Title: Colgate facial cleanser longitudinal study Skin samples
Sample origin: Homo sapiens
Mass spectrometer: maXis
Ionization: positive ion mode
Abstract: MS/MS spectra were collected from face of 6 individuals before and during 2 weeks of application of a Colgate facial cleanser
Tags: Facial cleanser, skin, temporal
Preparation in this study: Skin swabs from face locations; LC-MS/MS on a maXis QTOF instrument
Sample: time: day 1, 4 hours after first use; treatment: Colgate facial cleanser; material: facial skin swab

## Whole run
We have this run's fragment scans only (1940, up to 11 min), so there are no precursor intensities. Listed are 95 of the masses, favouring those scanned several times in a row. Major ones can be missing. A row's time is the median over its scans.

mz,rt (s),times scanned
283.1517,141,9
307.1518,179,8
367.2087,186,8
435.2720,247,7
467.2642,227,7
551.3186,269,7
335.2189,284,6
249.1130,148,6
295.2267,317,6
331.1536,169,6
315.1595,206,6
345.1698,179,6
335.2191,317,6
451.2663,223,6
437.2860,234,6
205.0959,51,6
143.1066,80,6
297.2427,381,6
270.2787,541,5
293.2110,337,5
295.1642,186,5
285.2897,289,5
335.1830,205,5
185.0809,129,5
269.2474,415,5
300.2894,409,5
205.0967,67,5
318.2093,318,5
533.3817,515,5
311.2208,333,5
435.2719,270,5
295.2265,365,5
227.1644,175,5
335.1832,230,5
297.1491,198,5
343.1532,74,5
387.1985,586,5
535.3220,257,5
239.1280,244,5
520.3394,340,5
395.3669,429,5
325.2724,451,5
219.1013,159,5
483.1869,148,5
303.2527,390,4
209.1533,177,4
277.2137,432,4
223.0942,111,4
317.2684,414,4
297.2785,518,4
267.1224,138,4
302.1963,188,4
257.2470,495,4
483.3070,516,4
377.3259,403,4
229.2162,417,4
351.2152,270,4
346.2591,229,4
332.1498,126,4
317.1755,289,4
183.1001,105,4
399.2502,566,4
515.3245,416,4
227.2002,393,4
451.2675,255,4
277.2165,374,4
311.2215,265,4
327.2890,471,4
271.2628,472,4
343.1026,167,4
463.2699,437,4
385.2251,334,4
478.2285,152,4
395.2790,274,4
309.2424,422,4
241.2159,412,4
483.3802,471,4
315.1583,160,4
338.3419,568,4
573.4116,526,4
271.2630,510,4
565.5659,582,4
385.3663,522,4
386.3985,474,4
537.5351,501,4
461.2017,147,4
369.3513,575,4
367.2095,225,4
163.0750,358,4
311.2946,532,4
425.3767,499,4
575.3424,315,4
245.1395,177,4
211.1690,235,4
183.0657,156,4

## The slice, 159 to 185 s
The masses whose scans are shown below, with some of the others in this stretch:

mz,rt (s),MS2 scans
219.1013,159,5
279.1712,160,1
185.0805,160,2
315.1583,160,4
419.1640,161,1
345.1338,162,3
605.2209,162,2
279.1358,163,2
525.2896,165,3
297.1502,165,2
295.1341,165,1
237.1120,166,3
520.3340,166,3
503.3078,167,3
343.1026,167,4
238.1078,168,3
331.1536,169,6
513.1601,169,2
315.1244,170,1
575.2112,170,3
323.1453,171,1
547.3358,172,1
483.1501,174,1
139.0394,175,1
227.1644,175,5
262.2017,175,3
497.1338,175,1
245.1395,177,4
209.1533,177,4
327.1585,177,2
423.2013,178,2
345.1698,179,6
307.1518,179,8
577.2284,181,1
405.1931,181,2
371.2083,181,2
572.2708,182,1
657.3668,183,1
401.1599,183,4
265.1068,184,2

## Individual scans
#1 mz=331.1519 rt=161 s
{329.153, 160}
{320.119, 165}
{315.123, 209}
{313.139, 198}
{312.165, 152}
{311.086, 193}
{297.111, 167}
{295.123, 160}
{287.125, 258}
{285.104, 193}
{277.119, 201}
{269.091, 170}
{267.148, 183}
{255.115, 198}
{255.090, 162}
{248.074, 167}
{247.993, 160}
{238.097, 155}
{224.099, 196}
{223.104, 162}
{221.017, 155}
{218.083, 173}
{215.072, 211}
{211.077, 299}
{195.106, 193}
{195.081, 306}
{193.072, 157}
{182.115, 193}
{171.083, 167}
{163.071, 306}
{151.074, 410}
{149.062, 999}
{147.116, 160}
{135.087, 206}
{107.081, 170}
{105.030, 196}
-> Ion formula C19H23O5+; adduct and structure open. A better scan would help confirm this. Much of the strong signal is not assigned to this ion.

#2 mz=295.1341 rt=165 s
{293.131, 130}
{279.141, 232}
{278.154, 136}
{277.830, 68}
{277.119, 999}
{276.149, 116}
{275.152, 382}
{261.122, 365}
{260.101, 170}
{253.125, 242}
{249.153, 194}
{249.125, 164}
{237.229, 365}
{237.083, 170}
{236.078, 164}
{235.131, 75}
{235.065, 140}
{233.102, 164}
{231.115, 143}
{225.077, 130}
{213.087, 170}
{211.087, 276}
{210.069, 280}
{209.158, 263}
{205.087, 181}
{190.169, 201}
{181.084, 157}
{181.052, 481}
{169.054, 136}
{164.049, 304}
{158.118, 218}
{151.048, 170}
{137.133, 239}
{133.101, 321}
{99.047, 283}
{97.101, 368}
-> Losses from the precursor: C2H2O to 253.125. Fragments with one fitting formula: 137.133 C10H17+, 133.101 C10H13+, 97.101 C7H13+. No confident formula. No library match.

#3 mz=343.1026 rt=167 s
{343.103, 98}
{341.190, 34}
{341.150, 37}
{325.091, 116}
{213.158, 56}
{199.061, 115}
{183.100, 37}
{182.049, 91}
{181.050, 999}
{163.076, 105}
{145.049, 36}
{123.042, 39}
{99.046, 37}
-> Ion formula C15H19O9+; adduct and structure open. Estimated probability 0.99.
Peak formulas, by exact mass: 163.076 C10H11O2+; 181.050 C9H9O4+; 199.061 C9H11O5+; 325.091 C15H17O8+ loss of H2O; 343.103 C15H19O9+ (precursor)

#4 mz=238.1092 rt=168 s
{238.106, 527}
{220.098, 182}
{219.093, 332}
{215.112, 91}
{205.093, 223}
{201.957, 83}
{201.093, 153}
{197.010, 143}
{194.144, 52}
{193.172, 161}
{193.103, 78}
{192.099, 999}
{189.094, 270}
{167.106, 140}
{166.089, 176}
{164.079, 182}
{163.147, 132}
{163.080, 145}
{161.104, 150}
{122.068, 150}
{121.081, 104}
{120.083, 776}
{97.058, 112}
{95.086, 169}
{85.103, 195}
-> Losses from the precursor: H2O to 220.098. Fragments with one fitting formula: 95.086 C7H11+. No confident formula. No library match.

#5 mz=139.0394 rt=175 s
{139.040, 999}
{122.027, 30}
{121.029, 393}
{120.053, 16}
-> Tentatively Salicylic acid, O=C(O)c1ccccc1O (C7H6O3, [M+H]+). Estimated probability 0.52.
Peak formulas, by exact mass: 121.029 C7H5O2+ loss of H2O; 139.040 C7H7O3+ (precursor)
Candidates for C7H6O3 [M+H]+, with the chance of each: Salicylic acid, O=C(O)c1ccccc1O 0.52; 4-Hydroxybenzoic acid, O=C(O)c1ccc(O)cc1 0.09; something else 0.39

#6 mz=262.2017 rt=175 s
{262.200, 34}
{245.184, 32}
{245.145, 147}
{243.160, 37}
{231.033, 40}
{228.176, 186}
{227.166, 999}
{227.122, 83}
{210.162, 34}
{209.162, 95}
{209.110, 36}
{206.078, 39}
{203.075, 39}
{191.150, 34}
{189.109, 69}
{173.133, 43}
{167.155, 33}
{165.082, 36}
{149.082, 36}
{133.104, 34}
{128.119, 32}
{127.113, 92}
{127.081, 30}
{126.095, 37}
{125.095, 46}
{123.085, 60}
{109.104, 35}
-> Ion formula C13H28NO4+; adduct and structure open. A better scan would help confirm this. Estimated probability 0.93.
Peak formulas, by exact mass: 125.095 C8H13O+; 127.113 C8H15O+; 173.133 C13H17+; 227.166 C13H23O3+ loss of H2O + NH3; 262.200 C13H28NO4+ (precursor)

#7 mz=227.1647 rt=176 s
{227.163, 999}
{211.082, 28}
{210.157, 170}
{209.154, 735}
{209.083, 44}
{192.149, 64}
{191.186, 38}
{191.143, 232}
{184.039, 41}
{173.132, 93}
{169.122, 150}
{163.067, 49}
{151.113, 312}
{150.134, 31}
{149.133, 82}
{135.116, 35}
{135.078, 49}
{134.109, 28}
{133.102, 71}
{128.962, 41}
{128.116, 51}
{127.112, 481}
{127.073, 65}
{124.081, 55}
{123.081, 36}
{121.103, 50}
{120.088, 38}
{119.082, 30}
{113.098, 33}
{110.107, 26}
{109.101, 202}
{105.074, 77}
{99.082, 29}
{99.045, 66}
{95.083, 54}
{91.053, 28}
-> Ion formula C13H23O3+; adduct and structure open. Estimated probability 1.00.
Peak formulas, by exact mass: 99.045 C5H7O2+; 109.101 C8H13+; 123.081 C8H11O+; 127.112 C8H15O+; 135.116 C10H15+ loss of C3H8O3; 149.133 C11H17+ loss of C2H6O3; 151.113 C10H15O+ loss of C3H8O2; 169.122 C10H17O2+ loss of C3H6O; 173.132 C13H17+ loss of 3 H2O; 191.143 C13H19O+ loss of 2 H2O; 209.154 C13H21O2+ loss of H2O; 227.163 C13H23O3+ (precursor)

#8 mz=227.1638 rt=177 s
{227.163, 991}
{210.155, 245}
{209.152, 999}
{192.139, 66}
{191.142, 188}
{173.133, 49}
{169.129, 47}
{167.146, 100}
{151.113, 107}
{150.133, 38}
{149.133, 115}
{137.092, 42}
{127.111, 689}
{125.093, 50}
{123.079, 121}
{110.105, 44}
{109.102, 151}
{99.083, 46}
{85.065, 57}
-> Likely formula C13H22O3 ([M+H]+, ion C13H23O3+). Estimated probability 0.84.
Peak formulas, by exact mass: 85.065 C5H9O+; 109.102 C8H13+; 127.111 C8H15O+; 149.133 C11H17+ loss of C2H6O3; 173.133 C13H17+ loss of 3 H2O; 191.142 C13H19O+ loss of 2 H2O; 209.152 C13H21O2+ loss of H2O; 227.163 C13H23O3+ (precursor)

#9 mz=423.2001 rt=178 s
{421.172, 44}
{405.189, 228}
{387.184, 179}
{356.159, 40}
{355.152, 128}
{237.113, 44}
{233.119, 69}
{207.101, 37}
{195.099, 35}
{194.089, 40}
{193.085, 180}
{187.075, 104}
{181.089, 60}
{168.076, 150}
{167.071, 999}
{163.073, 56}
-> Tentatively 5,5'-Dimethoxysecoisolariciresinol, COc1cc(CC(CO)C(CO)Cc2cc(OC)c(O)c(OC)c2)cc(OC)c1O (C22H30O8, [M+H]+). Estimated probability 0.57. Likely class: Dibenzylbutane lignans.
Peak formulas, by exact mass: 167.071 C9H11O3+; 187.075 C12H11O2+; 193.085 C11H13O3+; 237.113 C13H17O4+; 355.152 C21H23O5+; 405.189 C22H29O7+ loss of H2O
Candidates for C22H30O8 [M+H]+, with the chance of each: 5,5'-Dimethoxysecoisolariciresinol, COc1cc(CC(CO)C(CO)Cc2cc(OC)c(O)c(OC)c2)cc(OC)c1O 0.57; something else 0.43

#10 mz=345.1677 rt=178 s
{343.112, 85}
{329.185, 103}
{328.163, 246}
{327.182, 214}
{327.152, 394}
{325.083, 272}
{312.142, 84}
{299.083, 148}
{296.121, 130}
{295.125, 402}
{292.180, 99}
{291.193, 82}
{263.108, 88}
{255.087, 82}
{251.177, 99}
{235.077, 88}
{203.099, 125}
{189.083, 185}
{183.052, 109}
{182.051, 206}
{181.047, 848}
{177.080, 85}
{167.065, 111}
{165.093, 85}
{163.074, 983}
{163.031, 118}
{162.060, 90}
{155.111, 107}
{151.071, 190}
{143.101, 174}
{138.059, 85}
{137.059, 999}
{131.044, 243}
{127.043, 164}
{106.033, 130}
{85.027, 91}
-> Ion formula C20H25O5+; adduct and structure open. A better scan would help confirm this. Much of the strong signal is not assigned to this ion.

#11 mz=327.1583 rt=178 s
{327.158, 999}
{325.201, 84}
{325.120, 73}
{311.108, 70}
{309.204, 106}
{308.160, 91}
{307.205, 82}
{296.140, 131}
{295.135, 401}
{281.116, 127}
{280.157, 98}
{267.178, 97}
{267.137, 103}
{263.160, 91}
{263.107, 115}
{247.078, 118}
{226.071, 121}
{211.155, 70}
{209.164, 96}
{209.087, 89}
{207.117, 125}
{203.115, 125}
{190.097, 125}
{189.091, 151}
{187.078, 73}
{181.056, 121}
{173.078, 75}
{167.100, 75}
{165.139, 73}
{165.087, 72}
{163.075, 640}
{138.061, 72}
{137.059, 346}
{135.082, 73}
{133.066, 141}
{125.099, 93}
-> Ion formula C20H23O4+; adduct and structure open.

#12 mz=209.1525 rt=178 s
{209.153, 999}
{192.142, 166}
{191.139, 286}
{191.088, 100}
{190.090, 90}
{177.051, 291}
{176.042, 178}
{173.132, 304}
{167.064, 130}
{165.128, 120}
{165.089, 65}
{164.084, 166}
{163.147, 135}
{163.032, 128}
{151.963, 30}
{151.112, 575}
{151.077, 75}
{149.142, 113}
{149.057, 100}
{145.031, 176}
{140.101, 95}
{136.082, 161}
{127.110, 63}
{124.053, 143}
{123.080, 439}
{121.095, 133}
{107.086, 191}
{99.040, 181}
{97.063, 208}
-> Ion formula C13H21O2+; adduct and structure open.

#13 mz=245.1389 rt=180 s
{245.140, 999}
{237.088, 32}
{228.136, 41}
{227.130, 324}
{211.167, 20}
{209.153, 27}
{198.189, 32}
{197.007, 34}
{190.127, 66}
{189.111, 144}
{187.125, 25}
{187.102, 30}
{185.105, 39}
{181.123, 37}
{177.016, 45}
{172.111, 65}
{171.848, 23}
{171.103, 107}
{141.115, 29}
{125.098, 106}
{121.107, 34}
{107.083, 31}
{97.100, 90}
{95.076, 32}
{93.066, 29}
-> Ion formula probably C12H21O5+. A better scan would help confirm this.

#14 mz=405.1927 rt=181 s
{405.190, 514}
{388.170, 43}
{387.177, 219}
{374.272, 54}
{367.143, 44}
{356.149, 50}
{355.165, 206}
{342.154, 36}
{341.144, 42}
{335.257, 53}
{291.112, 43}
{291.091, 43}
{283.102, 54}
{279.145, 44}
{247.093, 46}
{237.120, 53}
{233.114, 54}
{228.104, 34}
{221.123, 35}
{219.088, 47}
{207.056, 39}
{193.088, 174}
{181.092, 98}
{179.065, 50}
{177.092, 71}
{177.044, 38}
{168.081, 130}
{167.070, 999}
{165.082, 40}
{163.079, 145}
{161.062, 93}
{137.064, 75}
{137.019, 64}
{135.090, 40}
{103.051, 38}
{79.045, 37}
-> Ion formula probably C22H29O7+. Estimated probability 0.58.
Peak formulas, by exact mass: 167.070 C9H11O3+; 177.092 C11H13O2+; 279.145 C12H23O7+; 387.177 C22H27O6+ loss of H2O; 405.190 C22H29O7+ (precursor)

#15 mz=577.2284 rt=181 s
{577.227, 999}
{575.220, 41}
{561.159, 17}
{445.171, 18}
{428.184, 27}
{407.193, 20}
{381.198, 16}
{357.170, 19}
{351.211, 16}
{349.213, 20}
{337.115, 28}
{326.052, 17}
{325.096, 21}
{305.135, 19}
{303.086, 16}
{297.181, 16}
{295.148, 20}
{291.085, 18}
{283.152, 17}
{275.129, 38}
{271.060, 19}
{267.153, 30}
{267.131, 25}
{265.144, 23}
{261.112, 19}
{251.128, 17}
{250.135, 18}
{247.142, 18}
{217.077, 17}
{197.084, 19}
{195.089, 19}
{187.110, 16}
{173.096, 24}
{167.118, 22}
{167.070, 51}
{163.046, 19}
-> Ion formula probably C27H38NaO12+. A better scan would help confirm this. Estimated probability 0.70.
Peak formulas, by exact mass: 167.070 C9H11O3+; 173.096 C12H13O+; 251.128 C14H19O4+; 261.112 C15H17O4+; 265.144 C15H21O4+; 271.060 C15H11O5+; 275.129 C16H19O4+; 295.148 C23H19+; 297.181 C18H26NaO2+; 305.135 C15H22NaO5+; 337.115 C13H21O10+; 351.211 C18H32NaO5+; 357.170 C21H25O5+; 407.193 C18H31O10+; 445.171 C20H29O11+
Candidates for C27H38O12 [M+Na]+, with the chance of each: Ssioriside, COc1cc(CC(CO)C(COC2OCC(O)C(O)C2O)Cc2cc(OC)c(O)c(OC)c2)cc(OC)c1O 0.24; something else 0.76

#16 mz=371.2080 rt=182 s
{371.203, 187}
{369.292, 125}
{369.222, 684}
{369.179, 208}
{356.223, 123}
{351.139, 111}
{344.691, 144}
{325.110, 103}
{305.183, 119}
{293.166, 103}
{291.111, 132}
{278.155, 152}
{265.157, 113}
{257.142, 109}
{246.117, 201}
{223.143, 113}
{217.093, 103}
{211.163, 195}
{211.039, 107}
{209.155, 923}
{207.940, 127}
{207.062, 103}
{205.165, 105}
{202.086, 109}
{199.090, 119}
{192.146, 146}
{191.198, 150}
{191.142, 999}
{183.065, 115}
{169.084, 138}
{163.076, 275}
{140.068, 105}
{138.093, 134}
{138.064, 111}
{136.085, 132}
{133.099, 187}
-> Ion formula C19H31O7+; adduct and structure open. A better scan would help confirm this. Much of the strong signal is not assigned to this ion.

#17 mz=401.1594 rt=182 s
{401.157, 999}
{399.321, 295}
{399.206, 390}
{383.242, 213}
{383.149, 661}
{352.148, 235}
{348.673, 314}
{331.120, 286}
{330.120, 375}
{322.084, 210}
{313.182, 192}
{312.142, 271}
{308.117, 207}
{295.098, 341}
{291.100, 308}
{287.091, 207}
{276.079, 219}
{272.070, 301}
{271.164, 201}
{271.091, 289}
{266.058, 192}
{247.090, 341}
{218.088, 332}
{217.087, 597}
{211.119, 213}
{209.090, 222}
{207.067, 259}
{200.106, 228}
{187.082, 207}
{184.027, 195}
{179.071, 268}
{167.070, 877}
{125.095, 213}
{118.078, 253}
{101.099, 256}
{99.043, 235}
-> Ion formula C22H25O7+; adduct and structure open.

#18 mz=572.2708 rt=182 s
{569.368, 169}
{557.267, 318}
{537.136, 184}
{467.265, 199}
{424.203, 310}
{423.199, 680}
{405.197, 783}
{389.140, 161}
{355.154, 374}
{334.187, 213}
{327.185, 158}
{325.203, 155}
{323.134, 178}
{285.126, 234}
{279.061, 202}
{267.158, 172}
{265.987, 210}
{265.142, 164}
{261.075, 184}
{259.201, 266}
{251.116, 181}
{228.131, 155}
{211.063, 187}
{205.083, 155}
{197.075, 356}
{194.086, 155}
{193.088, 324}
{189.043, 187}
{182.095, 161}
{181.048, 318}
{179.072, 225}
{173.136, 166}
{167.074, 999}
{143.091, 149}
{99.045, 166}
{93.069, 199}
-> Ion formula probably C27H42NO12+. Estimated probability 0.58.
Peak formulas, by exact mass: 93.069 C7H9+; 181.048 C9H9O4+; 182.095 C13H12N+; 261.075 C14H13O5+; 265.142 C15H21O4+; 267.158 C15H23O4+; 285.126 C21H17O+; 323.134 C13H23O9+; 334.187 C15H28NO7+; 405.197 C15H33O12+; 423.199 C22H31O8+; 467.265 C25H39O8+

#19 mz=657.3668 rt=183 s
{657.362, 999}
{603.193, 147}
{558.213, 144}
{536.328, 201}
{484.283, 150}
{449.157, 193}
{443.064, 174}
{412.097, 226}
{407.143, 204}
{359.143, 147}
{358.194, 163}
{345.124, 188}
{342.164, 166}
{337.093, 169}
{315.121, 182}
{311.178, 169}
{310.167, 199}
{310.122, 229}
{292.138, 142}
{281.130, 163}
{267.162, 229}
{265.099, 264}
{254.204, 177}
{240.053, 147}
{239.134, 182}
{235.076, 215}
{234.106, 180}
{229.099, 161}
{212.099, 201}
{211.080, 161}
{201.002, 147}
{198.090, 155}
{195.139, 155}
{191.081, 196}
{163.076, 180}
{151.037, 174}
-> Ion formula C28H58NaO15+; adduct and structure open. This ion alone may not settle the call.

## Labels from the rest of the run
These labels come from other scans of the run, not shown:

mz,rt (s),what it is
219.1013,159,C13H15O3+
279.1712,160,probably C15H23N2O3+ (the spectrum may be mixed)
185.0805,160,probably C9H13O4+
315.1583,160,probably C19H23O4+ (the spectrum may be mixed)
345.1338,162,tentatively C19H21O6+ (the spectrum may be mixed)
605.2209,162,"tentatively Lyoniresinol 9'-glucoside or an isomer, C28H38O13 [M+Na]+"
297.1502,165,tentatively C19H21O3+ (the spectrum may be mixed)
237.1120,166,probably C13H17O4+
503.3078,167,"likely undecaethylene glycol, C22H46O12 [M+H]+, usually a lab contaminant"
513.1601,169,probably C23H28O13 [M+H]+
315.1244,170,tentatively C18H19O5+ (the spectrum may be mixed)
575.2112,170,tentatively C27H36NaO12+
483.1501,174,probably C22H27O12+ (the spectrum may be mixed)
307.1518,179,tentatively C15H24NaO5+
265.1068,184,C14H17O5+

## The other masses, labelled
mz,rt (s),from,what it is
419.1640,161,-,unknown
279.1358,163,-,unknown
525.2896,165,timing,"probably [M+Na]+ of the molecule that gives 503.3078 (likely undecaethylene glycol), usually a lab contaminant"
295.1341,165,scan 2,unknown
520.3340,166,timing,"probably [M+NH4]+ of the molecule that gives 503.3078 (likely undecaethylene glycol), usually a lab contaminant"
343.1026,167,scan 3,C15H19O9+
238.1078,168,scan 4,unknown
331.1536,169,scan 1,probably C19H23O5+ (the spectrum may be mixed)
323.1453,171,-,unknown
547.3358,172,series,"probably an ethoxylated polymer, one of a series 44.026 Da apart in neutral mass"
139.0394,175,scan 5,"tentatively Salicylic acid, C7H6O3 [M+H]+"
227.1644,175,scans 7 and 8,probably C13H22O3 [M+H]+
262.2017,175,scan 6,probably C13H28NO4+
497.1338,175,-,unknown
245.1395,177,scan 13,tentatively C12H21O5+
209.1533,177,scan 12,probably C13H21O2+
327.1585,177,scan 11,probably C20H23O4+
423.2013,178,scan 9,"tentatively 5,5'-Dimethoxysecoisolariciresinol, C22H30O8 [M+H]+"
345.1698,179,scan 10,probably C20H25O5+ (the spectrum may be mixed)
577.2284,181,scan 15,tentatively C27H38NaO12+
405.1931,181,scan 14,tentatively C22H29O7+
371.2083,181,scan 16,probably C19H31O7+ (the spectrum may be mixed)
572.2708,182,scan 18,tentatively C27H42NO12+
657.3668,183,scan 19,probably C28H58NaO15+
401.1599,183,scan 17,probably C22H25O7+

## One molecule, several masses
- At 167 s, 3 masses probably come from one molecule, likely undecaethylene glycol (C22H46O12), usually a lab contaminant: 503.3078 [M+H]+, 525.2896 [M+Na]+ and 520.3340 [M+NH4]+.